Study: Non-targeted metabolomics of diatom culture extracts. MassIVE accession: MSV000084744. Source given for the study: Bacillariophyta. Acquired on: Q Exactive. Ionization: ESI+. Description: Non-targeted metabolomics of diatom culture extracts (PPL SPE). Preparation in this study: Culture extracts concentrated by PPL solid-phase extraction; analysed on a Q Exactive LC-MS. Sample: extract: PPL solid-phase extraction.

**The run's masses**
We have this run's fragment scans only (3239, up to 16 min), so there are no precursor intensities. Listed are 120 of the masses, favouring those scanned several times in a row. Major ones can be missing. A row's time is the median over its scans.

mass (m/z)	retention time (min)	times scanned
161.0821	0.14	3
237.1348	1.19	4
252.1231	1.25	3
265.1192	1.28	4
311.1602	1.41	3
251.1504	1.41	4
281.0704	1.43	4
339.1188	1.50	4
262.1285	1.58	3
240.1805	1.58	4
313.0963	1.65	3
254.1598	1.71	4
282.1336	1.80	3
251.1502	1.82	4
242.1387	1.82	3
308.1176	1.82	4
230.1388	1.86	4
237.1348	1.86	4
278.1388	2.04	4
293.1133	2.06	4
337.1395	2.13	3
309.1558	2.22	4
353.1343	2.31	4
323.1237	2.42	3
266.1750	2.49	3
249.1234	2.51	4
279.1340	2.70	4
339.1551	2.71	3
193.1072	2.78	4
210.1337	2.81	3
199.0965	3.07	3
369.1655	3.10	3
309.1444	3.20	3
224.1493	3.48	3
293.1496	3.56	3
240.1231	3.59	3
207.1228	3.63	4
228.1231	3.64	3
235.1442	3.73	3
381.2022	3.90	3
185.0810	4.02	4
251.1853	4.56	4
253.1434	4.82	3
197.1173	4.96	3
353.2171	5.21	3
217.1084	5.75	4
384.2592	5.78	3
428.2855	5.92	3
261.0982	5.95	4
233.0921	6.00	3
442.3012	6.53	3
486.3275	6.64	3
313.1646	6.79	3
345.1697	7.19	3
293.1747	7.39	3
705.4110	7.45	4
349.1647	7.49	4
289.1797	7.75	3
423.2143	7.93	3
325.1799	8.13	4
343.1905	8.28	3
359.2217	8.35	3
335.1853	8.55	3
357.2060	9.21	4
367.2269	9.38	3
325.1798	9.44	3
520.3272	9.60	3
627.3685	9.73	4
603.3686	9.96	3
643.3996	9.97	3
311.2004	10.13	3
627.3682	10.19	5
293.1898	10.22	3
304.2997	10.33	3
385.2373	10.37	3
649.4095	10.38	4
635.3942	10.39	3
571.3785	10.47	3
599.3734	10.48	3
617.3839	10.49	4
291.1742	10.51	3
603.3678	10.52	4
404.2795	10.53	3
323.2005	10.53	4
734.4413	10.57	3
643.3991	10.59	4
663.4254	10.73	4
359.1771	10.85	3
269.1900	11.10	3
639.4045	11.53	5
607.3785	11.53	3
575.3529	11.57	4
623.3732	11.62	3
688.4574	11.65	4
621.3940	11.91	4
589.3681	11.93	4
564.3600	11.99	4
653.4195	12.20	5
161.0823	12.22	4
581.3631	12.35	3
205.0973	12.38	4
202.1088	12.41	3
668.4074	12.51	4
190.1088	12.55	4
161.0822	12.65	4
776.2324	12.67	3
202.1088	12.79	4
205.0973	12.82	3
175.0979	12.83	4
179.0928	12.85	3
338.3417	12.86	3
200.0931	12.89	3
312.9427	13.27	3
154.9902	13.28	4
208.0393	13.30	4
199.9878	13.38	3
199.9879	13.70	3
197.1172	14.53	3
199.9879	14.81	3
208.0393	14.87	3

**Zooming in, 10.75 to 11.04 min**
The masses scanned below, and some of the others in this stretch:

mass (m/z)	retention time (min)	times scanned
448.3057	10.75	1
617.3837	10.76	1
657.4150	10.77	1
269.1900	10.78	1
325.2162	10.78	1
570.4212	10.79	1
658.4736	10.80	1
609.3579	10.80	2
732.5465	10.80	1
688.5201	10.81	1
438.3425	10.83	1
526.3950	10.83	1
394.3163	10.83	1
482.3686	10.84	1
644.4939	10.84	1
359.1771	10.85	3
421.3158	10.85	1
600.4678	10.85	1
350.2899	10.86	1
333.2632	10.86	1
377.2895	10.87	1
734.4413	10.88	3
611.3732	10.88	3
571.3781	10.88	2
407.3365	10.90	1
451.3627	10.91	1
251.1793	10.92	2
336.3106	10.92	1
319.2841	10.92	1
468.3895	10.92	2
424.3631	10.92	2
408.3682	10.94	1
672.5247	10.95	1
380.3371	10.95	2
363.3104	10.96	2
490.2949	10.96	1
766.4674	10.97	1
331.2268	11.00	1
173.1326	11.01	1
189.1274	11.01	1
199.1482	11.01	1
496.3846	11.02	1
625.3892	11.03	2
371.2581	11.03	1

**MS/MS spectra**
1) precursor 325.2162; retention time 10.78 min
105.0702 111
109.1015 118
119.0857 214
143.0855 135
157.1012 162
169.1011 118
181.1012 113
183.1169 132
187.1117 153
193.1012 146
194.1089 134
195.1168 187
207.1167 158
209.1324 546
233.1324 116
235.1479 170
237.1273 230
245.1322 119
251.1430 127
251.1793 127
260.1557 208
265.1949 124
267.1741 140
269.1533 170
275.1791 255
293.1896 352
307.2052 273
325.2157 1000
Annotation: The ion is C22H29O2+.
Peak assignments:
- 105.0702 C8H9+
- 109.1015 C8H13+
- 119.0857 C9H11+
- 143.0855 C11H11+
- 157.1012 C12H13+
- 169.1011 C13H13+
- 181.1012 C14H13+
- 183.1169 C14H15+
- 187.1117 C13H15O+
- 193.1012 C15H13+
- 194.1089 C15H14+•
- 195.1168 C15H15+
- 207.1167 C16H15+
- 209.1324 C16H17+
- 235.1479 C18H19+ loss of C4H10O2
- 237.1273 C17H17O+ loss of C5H12O
- 245.1322 C19H17+
- 251.1430 C18H19O+ loss of C4H10O
- 251.1793 C19H23+ loss of C3H6O2
- 260.1557 C20H20+•
- 265.1949 C20H25+ loss of C2H4O2
- 267.1741 C19H23O+ loss of C3H6O
- 269.1533 C18H21O2+ loss of C4H8
- 275.1791 C21H23+
- 293.1896 C21H25O+ loss of CH4O
- 307.2052 C22H27O+ loss of H2O
- 325.2157 C22H29O2+ precursor

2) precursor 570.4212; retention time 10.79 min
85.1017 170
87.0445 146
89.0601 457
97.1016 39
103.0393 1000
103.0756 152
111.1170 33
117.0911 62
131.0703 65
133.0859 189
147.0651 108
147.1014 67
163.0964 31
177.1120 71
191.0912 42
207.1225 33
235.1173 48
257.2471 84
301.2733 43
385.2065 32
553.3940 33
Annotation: [M+NH4]+ of C28H56O10; a weak lead is CCCCCCCCCCCCOCCOCCOCCOCCOCCOCCOCCOCC(=O)O or something close to it. Likely class: Carboxylic acids and derivatives.
Peak assignments:
- 85.1017 C6H13+
- 87.0445 C4H7O2+
- 89.0601 C4H9O2+
- 103.0393 C4H7O3+
- 103.0756 C5H11O2+
- 117.0911 C6H13O2+
- 131.0703 C6H11O3+
- 147.0651 C6H11O4+
- 147.1014 C7H15O3+
- 177.1120 C8H17O4+
- 191.0912 C8H15O5+
- 235.1173 C10H19O6+
- 257.2471 C16H33O2+
- 301.2733 C18H37O3+

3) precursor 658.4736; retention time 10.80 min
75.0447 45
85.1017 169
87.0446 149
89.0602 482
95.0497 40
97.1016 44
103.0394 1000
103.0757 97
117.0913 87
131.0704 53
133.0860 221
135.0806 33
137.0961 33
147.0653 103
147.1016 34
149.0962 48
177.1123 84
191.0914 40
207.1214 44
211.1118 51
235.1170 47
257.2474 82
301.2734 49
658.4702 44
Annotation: [M+NH4]+ of C32H64O12; a weak lead is CCCCCCCCCCCCOCCOCCOCCOCCOCCOCCOCCOCCOCCOCC(=O)O or something close to it. Likely class: Carboxylic acids and derivatives.
Peak assignments:
- 75.0447 C3H7O2+
- 85.1017 C6H13+
- 87.0446 C4H7O2+
- 89.0602 C4H9O2+
- 95.0497 C6H7O+
- 97.1016 C7H13+
- 103.0394 C4H7O3+
- 103.0757 C5H11O2+
- 117.0913 C6H13O2+
- 131.0704 C6H11O3+
- 147.0653 C6H11O4+
- 177.1123 C8H17O4+
- 191.0914 C8H15O5+
- 211.1118 C15H15O+
- 235.1170 C10H19O6+
- 257.2474 C16H33O2+
- 301.2734 C18H37O3+
- 658.4702 C32H68NO12+ precursor

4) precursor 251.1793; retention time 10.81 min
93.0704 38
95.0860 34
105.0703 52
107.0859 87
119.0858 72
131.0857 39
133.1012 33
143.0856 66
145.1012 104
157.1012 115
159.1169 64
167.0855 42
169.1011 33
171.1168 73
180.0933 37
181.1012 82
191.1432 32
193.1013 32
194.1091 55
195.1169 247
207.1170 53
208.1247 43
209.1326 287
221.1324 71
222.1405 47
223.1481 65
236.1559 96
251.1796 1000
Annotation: The ion is C19H23+.
Peak assignments:
- 93.0704 C7H9+
- 95.0860 C7H11+
- 105.0703 C8H9+
- 107.0859 C8H11+
- 119.0858 C9H11+
- 131.0857 C10H11+
- 143.0856 C11H11+
- 157.1012 C12H13+ loss of C7H10
- 159.1169 C12H15+ loss of C7H8
- 167.0855 C13H11+ loss of C6H12
- 169.1011 C13H13+ loss of C6H10
- 171.1168 C13H15+ loss of C6H8
- 180.0933 C14H12+•
- 181.1012 C14H13+ loss of C5H10
- 193.1013 C15H13+ loss of C4H10
- 194.1091 C15H14+•
- 195.1169 C15H15+ loss of C4H8
- 207.1170 C16H15+ loss of C3H8
- 208.1247 C16H16+•
- 209.1326 C16H17+ loss of C3H6
- 221.1324 C17H17+ loss of C2H6
- 222.1405 C17H18+•
- 223.1481 C17H19+ loss of C2H4
- 236.1559 C18H20+•
- 251.1796 C19H23+ precursor

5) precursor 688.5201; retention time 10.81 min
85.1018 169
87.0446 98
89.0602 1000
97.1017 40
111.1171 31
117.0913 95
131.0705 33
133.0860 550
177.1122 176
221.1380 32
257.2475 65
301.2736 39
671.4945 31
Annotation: Ion C34H74NO12+, likely [M+NH4]+ of C34H70O12; structure open.
Structure candidates for C34H70O12 [M+NH4]+, most likely first:
- CCCCCCCCCCCCOCCOCCOCCOCCOCCOCCOCCOCCOCCOCCOCCO 0.46
- CCCCCCCCCCOCC(C)OCC(C)OCCOCCOCCOCCOCCOCCOCCOCCOCCO (in silico) 0.06
- something else 0.48
Peak assignments:
- 85.1018 C6H13+
- 87.0446 C4H7O2+
- 89.0602 C4H9O2+
- 117.0913 C6H13O2+
- 177.1122 C8H17O4+
- 257.2475 C16H33O2+

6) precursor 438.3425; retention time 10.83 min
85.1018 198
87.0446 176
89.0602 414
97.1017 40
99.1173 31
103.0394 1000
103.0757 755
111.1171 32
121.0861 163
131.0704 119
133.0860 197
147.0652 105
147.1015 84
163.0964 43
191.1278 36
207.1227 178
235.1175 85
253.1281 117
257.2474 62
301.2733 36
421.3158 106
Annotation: Ion C22H48NO7+, likely [M+NH4]+ of C22H44O7; structure open.
Structure candidates for C22H44O7 [M+NH4]+, most likely first:
- 3,6,9,12,15-Pentaoxaheptacosanoicacid, CCCCCCCCCCCCOCCOCCOCCOCCOCC(=O)O 0.49
- something else 0.51
Peak assignments:
- 85.1018 C6H13+
- 87.0446 C4H7O2+
- 89.0602 C4H9O2+
- 97.1017 C7H13+
- 103.0394 C4H7O3+
- 103.0757 C5H11O2+
- 131.0704 C6H11O3+
- 147.0652 C6H11O4+
- 147.1015 C7H15O3+
- 163.0964 C7H15O4+
- 207.1227 C9H19O5+
- 235.1175 C10H19O6+
- 253.1281 C10H21O7+
- 257.2474 C16H33O2+
- 421.3158 C22H45O7+ loss of NH3

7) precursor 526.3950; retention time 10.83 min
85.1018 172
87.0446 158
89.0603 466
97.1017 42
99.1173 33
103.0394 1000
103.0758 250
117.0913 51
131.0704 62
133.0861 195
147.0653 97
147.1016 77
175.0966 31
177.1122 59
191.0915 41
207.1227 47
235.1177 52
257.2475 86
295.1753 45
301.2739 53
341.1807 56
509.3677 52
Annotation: Ion C26H56NO9+, likely [M+NH4]+ of C26H52O9; structure open.
Structure candidates for C26H52O9 [M+NH4]+, most likely first:
- CCCCCCCCCCCCOCCOCCOCCOCCOCCOCCOCC(=O)O 0.18
- something else 0.82
Peak assignments:
- 85.1018 C6H13+
- 87.0446 C4H7O2+
- 89.0603 C4H9O2+
- 97.1017 C7H13+
- 103.0394 C4H7O3+
- 103.0758 C5H11O2+
- 117.0913 C6H13O2+
- 131.0704 C6H11O3+
- 147.0653 C6H11O4+
- 147.1016 C7H15O3+
- 177.1122 C8H17O4+
- 191.0915 C8H15O5+
- 207.1227 C9H19O5+
- 235.1177 C10H19O6+
- 257.2475 C16H33O2+
- 295.1753 C13H27O7+
- 301.2739 C18H37O3+
- 341.1807 C14H29O9+
- 509.3677 C26H53O9+ loss of NH3

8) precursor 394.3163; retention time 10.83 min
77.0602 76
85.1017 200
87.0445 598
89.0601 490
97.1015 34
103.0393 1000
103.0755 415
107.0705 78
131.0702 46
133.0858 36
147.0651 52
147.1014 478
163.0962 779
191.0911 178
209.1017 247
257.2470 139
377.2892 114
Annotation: Ion C20H44NO6+, likely [M+NH4]+ of C20H40O6; structure open.
Structure candidates for C20H40O6 [M+NH4]+, most likely first:
- CCCCCCCCCCCCOC(=O)COCCOCCOCCO (in silico) 0.10
- 2-[2-[2-(2-dodecoxyethoxy)ethoxy]ethoxy]acetic acid, CCCCCCCCCCCCOCCOCCOCCOCC(=O)O 0.04
- something else 0.86
Peak assignments:
- 77.0602 C3H9O2+
- 85.1017 C6H13+
- 87.0445 C4H7O2+
- 89.0601 C4H9O2+
- 103.0393 C4H7O3+
- 103.0755 C5H11O2+
- 107.0705 C4H11O3+
- 131.0702 C6H11O3+
- 147.0651 C6H11O4+
- 147.1014 C7H15O3+
- 163.0962 C7H15O4+
- 191.0911 C8H15O5+
- 209.1017 C8H17O6+
- 257.2470 C16H33O2+
- 377.2892 C20H41O6+ loss of NH3

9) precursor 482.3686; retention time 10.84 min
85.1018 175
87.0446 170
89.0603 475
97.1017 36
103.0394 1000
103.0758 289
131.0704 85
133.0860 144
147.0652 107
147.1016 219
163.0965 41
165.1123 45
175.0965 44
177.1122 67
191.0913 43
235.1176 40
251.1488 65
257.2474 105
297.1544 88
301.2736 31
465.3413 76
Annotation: Ion C24H52NO8+, likely [M+NH4]+ of C24H48O8; structure open. Likely class: Carboxylic acids and derivatives.
Structure candidates for C24H48O8 [M+NH4]+, most likely first:
- 3,6,9,12,15,18-Hexaoxatriacontanoic acid, CCCCCCCCCCCCOCCOCCOCCOCCOCCOCC(=O)O 0.51
- something else 0.49
Peak assignments:
- 85.1018 C6H13+
- 87.0446 C4H7O2+
- 89.0603 C4H9O2+
- 103.0394 C4H7O3+
- 103.0758 C5H11O2+
- 131.0704 C6H11O3+
- 147.0652 C6H11O4+
- 147.1016 C7H15O3+
- 163.0965 C7H15O4+
- 165.1123 C7H17O4+
- 175.0965 C8H15O4+
- 177.1122 C8H17O4+
- 191.0913 C8H15O5+
- 251.1488 C11H23O6+
- 257.2474 C16H33O2+
- 297.1544 C12H25O8+
- 465.3413 C24H49O8+ loss of NH3

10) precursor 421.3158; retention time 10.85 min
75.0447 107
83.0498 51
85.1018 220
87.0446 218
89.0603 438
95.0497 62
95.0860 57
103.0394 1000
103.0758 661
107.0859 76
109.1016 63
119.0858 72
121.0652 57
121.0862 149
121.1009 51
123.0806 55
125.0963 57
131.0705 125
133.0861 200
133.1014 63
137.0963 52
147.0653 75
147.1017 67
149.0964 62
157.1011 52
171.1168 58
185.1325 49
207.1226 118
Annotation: Comes out with scan 6, and the two masses fit one molecule, C22H44O7, as [M+NH4]+ there and [M+H]+ here. That would make the ion C22H45O7+.
Structure candidates for C22H44O7 [M+H]+, most likely first:
- 3,6,9,12,15-Pentaoxaheptacosanoicacid, CCCCCCCCCCCCOCCOCCOCCOCCOCC(=O)O 0.52
- something else 0.48
Peak assignments:
- 75.0447 C3H7O2+
- 83.0498 C5H7O+
- 85.1018 C6H13+
- 87.0446 C4H7O2+
- 89.0603 C4H9O2+
- 95.0497 C6H7O+
- 95.0860 C7H11+
- 103.0394 C4H7O3+
- 103.0758 C5H11O2+
- 107.0859 C8H11+
- 109.1016 C8H13+
- 119.0858 C9H11+
- 121.0652 C8H9O+
- 125.0963 C8H13O+
- 131.0705 C6H11O3+
- 137.0963 C9H13O+
- 147.0653 C6H11O4+
- 147.1017 C7H15O3+
- 157.1011 C12H13+
- 171.1168 C13H15+
- 185.1325 C14H17+
- 207.1226 C9H19O5+

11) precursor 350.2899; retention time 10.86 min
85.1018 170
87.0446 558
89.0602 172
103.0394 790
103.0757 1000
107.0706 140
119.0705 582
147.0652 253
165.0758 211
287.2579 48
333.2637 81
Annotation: Ion C18H40NO5+, likely [M+NH4]+ of C18H36O5; structure open.
Peak assignments:
- 85.1018 C6H13+
- 87.0446 C4H7O2+
- 103.0394 C4H7O3+
- 103.0757 C5H11O2+
- 107.0706 C4H11O3+
- 119.0705 C5H11O3+
- 147.0652 C6H11O4+
- 165.0758 C6H13O5+
- 287.2579 C17H35O3+ loss of CH5NO2
- 333.2637 C18H37O5+ loss of NH3

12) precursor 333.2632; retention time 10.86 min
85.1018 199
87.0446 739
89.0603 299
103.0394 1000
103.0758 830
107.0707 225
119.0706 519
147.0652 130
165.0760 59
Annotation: Comes out with scan 11, and the two masses fit one molecule, C18H36O5, as [M+NH4]+ there and [M+H]+ here. That would make the ion C18H37O5+.
Peak assignments:
- 85.1018 C6H13+
- 87.0446 C4H7O2+
- 103.0394 C4H7O3+
- 103.0758 C5H11O2+
- 107.0707 C4H11O3+
- 119.0706 C5H11O3+
- 147.0652 C6H11O4+
- 165.0760 C6H13O5+

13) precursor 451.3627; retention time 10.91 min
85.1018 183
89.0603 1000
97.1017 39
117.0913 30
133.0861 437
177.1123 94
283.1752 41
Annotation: [M+H]+ of C24H50O7; a weak lead is Hexaethylene glycol monododecyl ether, CCCCCCCCCCCCOCCOCCOCCOCCOCCOCCO or something close to it. Likely class: Organooxygen compounds.
Peak assignments:
- 85.1018 C6H13+
- 283.1752 C12H27O7+

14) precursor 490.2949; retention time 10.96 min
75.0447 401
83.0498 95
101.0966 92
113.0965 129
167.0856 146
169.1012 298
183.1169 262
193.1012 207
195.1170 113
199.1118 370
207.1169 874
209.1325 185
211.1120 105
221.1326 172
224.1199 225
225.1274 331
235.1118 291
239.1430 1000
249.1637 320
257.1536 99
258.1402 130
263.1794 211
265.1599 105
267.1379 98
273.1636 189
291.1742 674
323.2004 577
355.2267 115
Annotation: Ranked ion formulas (unconfirmed): C31H40NO4+, score 0.79. The first would be C31H39NO4 as [M+H]+. Assuming C31H40NO4+: fragment formulas: 355.2267 C23H31O3+, 323.2004 C22H27O2+, 291.1742 C21H23O+, 273.1636 C21H21+, 267.1379 C18H19O2+, 263.1794 C20H23+, 257.1536 C17H21O2+, 249.1637 C19H21+, 239.1430 C17H19O+, 235.1118 C17H15O+, 225.1274 C16H17O+, 221.1326 C17H17+, 211.1120 C15H15O+, 209.1325 C16H17+, 207.1169 C16H15+, 199.1118 C14H15O+, 195.1170 C15H15+, 193.1012 C15H13+, 183.1169 C14H15+, 169.1012 C13H13+, 167.0856 C13H11+, 113.0965 C7H13O+, 101.0966 C6H13O+, 83.0498 C5H7O+, 75.0447 C3H7O2+. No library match.

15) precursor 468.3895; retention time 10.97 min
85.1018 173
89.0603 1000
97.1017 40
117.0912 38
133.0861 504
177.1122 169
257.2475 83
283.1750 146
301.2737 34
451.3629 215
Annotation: Comes out with scan 13, and the two masses fit one molecule, C24H50O7, as [M+H]+ there and [M+NH4]+ here. So this ion is probably C24H54NO7+.
Structure candidates for C24H50O7 [M+NH4]+, most likely first:
- Hexaethylene glycol monododecyl ether, CCCCCCCCCCCCOCCOCCOCCOCCOCCOCCO 0.38
- CCCCCCCCCCC(C)OCCOCCOCCOCCOCCOCCO (in silico) 0.05
- something else 0.57
Peak assignments:
- 85.1018 C6H13+
- 97.1017 C7H13+
- 257.2475 C16H33O2+
- 283.1750 C12H27O7+
- 451.3629 C24H51O7+ loss of NH3

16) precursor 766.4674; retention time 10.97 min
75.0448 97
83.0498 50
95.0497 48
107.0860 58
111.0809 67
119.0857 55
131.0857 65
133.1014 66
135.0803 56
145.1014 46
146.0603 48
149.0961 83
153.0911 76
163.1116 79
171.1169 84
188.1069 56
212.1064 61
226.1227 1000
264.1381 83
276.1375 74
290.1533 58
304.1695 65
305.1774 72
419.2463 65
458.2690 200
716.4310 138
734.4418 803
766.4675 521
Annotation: Mass differences fit CH4O to 734.4418. Low-mass fragments fit 171.1169 C13H15+, 163.1116 C11H15O+, 153.0911 C9H13O2+, 131.0857 C10H11+, 119.0857 C9H11+, 111.0809 C7H11O+, 107.0860 C8H11+. Formula: undetermined. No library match.

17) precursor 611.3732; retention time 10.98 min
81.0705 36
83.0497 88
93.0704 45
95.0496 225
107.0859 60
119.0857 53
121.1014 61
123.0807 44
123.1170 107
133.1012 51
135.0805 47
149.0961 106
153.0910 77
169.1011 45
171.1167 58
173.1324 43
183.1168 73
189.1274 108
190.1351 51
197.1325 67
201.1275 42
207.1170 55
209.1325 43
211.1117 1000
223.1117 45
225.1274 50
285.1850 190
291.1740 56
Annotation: Ranked ion formulas (unconfirmed): C40H51O5+, score 0.62. The first would be C40H50O5 as [M+H]+. Assuming C40H51O5+: fragment formulas: 291.1740 C21H23O+, 285.1850 C19H25O2+, 225.1274 C16H17O+, 223.1117 C16H15O+, 211.1117 C15H15O+, 209.1325 C16H17+, 207.1170 C16H15+, 201.1275 C14H17O+, 197.1325 C15H17+, 189.1274 C13H17O+, 183.1168 C14H15+, 173.1324 C13H17+, 171.1167 C13H15+, 169.1011 C13H13+, 153.0910 C9H13O2+, 123.1170 C9H15+, 119.0857 C9H11+, 107.0859 C8H11+, 95.0496 C6H7O+, 93.0704 C7H9+, 83.0497 C5H7O+. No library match.

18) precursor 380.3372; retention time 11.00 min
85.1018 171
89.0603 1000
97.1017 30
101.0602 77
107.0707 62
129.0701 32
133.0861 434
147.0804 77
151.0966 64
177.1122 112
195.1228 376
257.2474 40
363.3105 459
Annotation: [M+NH4]+ of C20H42O5; probably 3,6,9,12-Tetraoxatetracosan-1-ol, CCCCCCCCCCCCOCCOCCOCCOCCO or a near isomer. Likely class: Organooxygen compounds.
Peak assignments:
- 85.1018 C6H13+
- 101.0602 C5H9O2+
- 107.0707 C4H11O3+
- 151.0966 C6H15O4+
- 195.1228 C8H19O5+
- 363.3105 C20H43O5+ loss of NH3

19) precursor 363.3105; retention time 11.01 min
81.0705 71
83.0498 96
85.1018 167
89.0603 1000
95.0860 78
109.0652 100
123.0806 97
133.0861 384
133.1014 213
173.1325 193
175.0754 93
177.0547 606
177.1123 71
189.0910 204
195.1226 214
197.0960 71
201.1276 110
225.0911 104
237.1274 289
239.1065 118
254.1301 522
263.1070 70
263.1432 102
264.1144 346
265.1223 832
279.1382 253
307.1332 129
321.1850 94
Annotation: Comes out with scan 18, and together they fit one molecule, C20H42O5, as [M+NH4]+ there and [M+H]+ here. [M+H]+ of C20H42O5; a weak lead is 3,6,9,12-Tetraoxatetracosan-1-ol, CCCCCCCCCCCCOCCOCCOCCOCCO or something close to it.

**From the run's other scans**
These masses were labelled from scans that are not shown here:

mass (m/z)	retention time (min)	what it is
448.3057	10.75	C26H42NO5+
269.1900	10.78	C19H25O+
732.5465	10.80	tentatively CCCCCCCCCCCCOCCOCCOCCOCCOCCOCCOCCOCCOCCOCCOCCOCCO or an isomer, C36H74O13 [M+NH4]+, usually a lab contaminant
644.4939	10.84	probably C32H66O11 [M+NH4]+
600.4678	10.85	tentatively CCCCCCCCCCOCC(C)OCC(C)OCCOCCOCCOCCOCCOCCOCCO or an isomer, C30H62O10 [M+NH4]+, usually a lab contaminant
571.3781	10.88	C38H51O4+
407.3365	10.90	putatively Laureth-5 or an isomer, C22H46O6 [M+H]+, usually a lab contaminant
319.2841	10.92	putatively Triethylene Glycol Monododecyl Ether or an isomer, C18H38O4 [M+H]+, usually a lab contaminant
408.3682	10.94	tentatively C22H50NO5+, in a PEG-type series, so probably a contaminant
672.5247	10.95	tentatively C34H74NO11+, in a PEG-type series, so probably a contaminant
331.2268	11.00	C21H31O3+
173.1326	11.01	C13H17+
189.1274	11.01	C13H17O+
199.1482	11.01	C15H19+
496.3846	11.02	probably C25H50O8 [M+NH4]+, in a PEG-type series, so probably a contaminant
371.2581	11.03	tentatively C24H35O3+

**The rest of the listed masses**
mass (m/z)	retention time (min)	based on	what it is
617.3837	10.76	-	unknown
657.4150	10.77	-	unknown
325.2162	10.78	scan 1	C22H29O2+
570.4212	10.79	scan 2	tentatively CCCCCCCCCCCCOCCOCCOCCOCCOCCOCCOCCOCC(=O)O or an isomer, C28H56O10 [M+NH4]+, usually a lab contaminant
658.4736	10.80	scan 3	tentatively CCCCCCCCCCCCOCCOCCOCCOCCOCCOCCOCCOCCOCCOCC(=O)O or an isomer, C32H64O12 [M+NH4]+, usually a lab contaminant
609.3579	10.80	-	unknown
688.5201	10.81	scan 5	probably C34H70O12 [M+NH4]+
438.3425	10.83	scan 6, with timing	probably [M+NH4]+ of the molecule that gives 421.3158 (C22H44O7)
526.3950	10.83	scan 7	probably C26H52O9 [M+NH4]+, in a PEG-type series, so probably a contaminant
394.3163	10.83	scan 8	probably C20H40O6 [M+NH4]+, in a PEG-type series, so probably a contaminant
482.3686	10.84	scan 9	probably C24H48O8 [M+NH4]+, in a PEG-type series, so probably a contaminant
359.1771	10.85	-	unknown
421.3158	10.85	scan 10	probably C22H44O7 [M+H]+
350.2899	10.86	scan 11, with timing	probably [M+NH4]+ of the molecule that gives 333.2632 (C18H36O5)
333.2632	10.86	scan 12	probably C18H36O5 [M+H]+
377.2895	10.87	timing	probably [M+H]+ of the molecule that gives 394.3163 (C20H40O6), in a PEG-type series, so probably a contaminant
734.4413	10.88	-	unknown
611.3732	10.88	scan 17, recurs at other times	unknown (perhaps background, or a peak's tail)
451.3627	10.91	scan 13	tentatively Hexaethylene glycol monododecyl ether or an isomer, C24H50O7 [M+H]+, usually a lab contaminant
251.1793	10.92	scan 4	C19H23+
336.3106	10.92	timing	probably [M+NH4]+ of the molecule that gives 319.2841 (putatively Triethylene Glycol Monododecyl Ether or an isomer), usually a lab contaminant
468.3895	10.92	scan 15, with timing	probably [M+NH4]+ of the molecule that gives 451.3627 (tentatively Hexaethylene glycol monododecyl ether or an isomer), usually a lab contaminant
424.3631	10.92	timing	probably [M+NH4]+ of the molecule that gives 407.3365 (putatively Laureth-5 or an isomer), usually a lab contaminant
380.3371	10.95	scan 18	likely 3,6,9,12-Tetraoxatetracosan-1-ol or an isomer, C20H42O5 [M+NH4]+, usually a lab contaminant
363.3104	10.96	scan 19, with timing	probably [M+H]+ of the molecule that gives 380.3371 (likely 3,6,9,12-Tetraoxatetracosan-1-ol or an isomer), usually a lab contaminant
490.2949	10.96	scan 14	unknown
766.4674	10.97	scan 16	unknown
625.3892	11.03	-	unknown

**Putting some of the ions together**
- At 10.83 min, 2 masses probably come from one molecule, C20H40O6, in a PEG-type series, so probably a contaminant: 394.3163 [M+NH4]+ and 377.2895 [M+H]+.
- At 10.85 min, 2 masses probably come from one molecule, C22H44O7: 421.3158 [M+H]+ and 438.3425 [M+NH4]+.
- At 10.86 min, 2 masses probably come from one molecule, C18H36O5: 333.2632 [M+H]+ and 350.2899 [M+NH4]+.
- At 10.90 min, 2 masses probably come from one molecule, putatively Laureth-5 or an isomer (C22H46O6), usually a lab contaminant: 407.3365 [M+H]+ and 424.3631 [M+NH4]+.
- At 10.91 min, 2 masses probably come from one molecule, tentatively Hexaethylene glycol monododecyl ether or an isomer (C24H50O7), usually a lab contaminant: 451.3627 [M+H]+ and 468.3895 [M+NH4]+.
- At 10.92 min, 2 masses probably come from one molecule, putatively Triethylene Glycol Monododecyl Ether or an isomer (C18H38O4), usually a lab contaminant: 319.2841 [M+H]+ and 336.3106 [M+NH4]+.
- At 10.95 min, 2 masses probably come from one molecule, likely 3,6,9,12-Tetraoxatetracosan-1-ol or an isomer (C20H42O5), usually a lab contaminant: 380.3371 [M+NH4]+ and 363.3104 [M+H]+.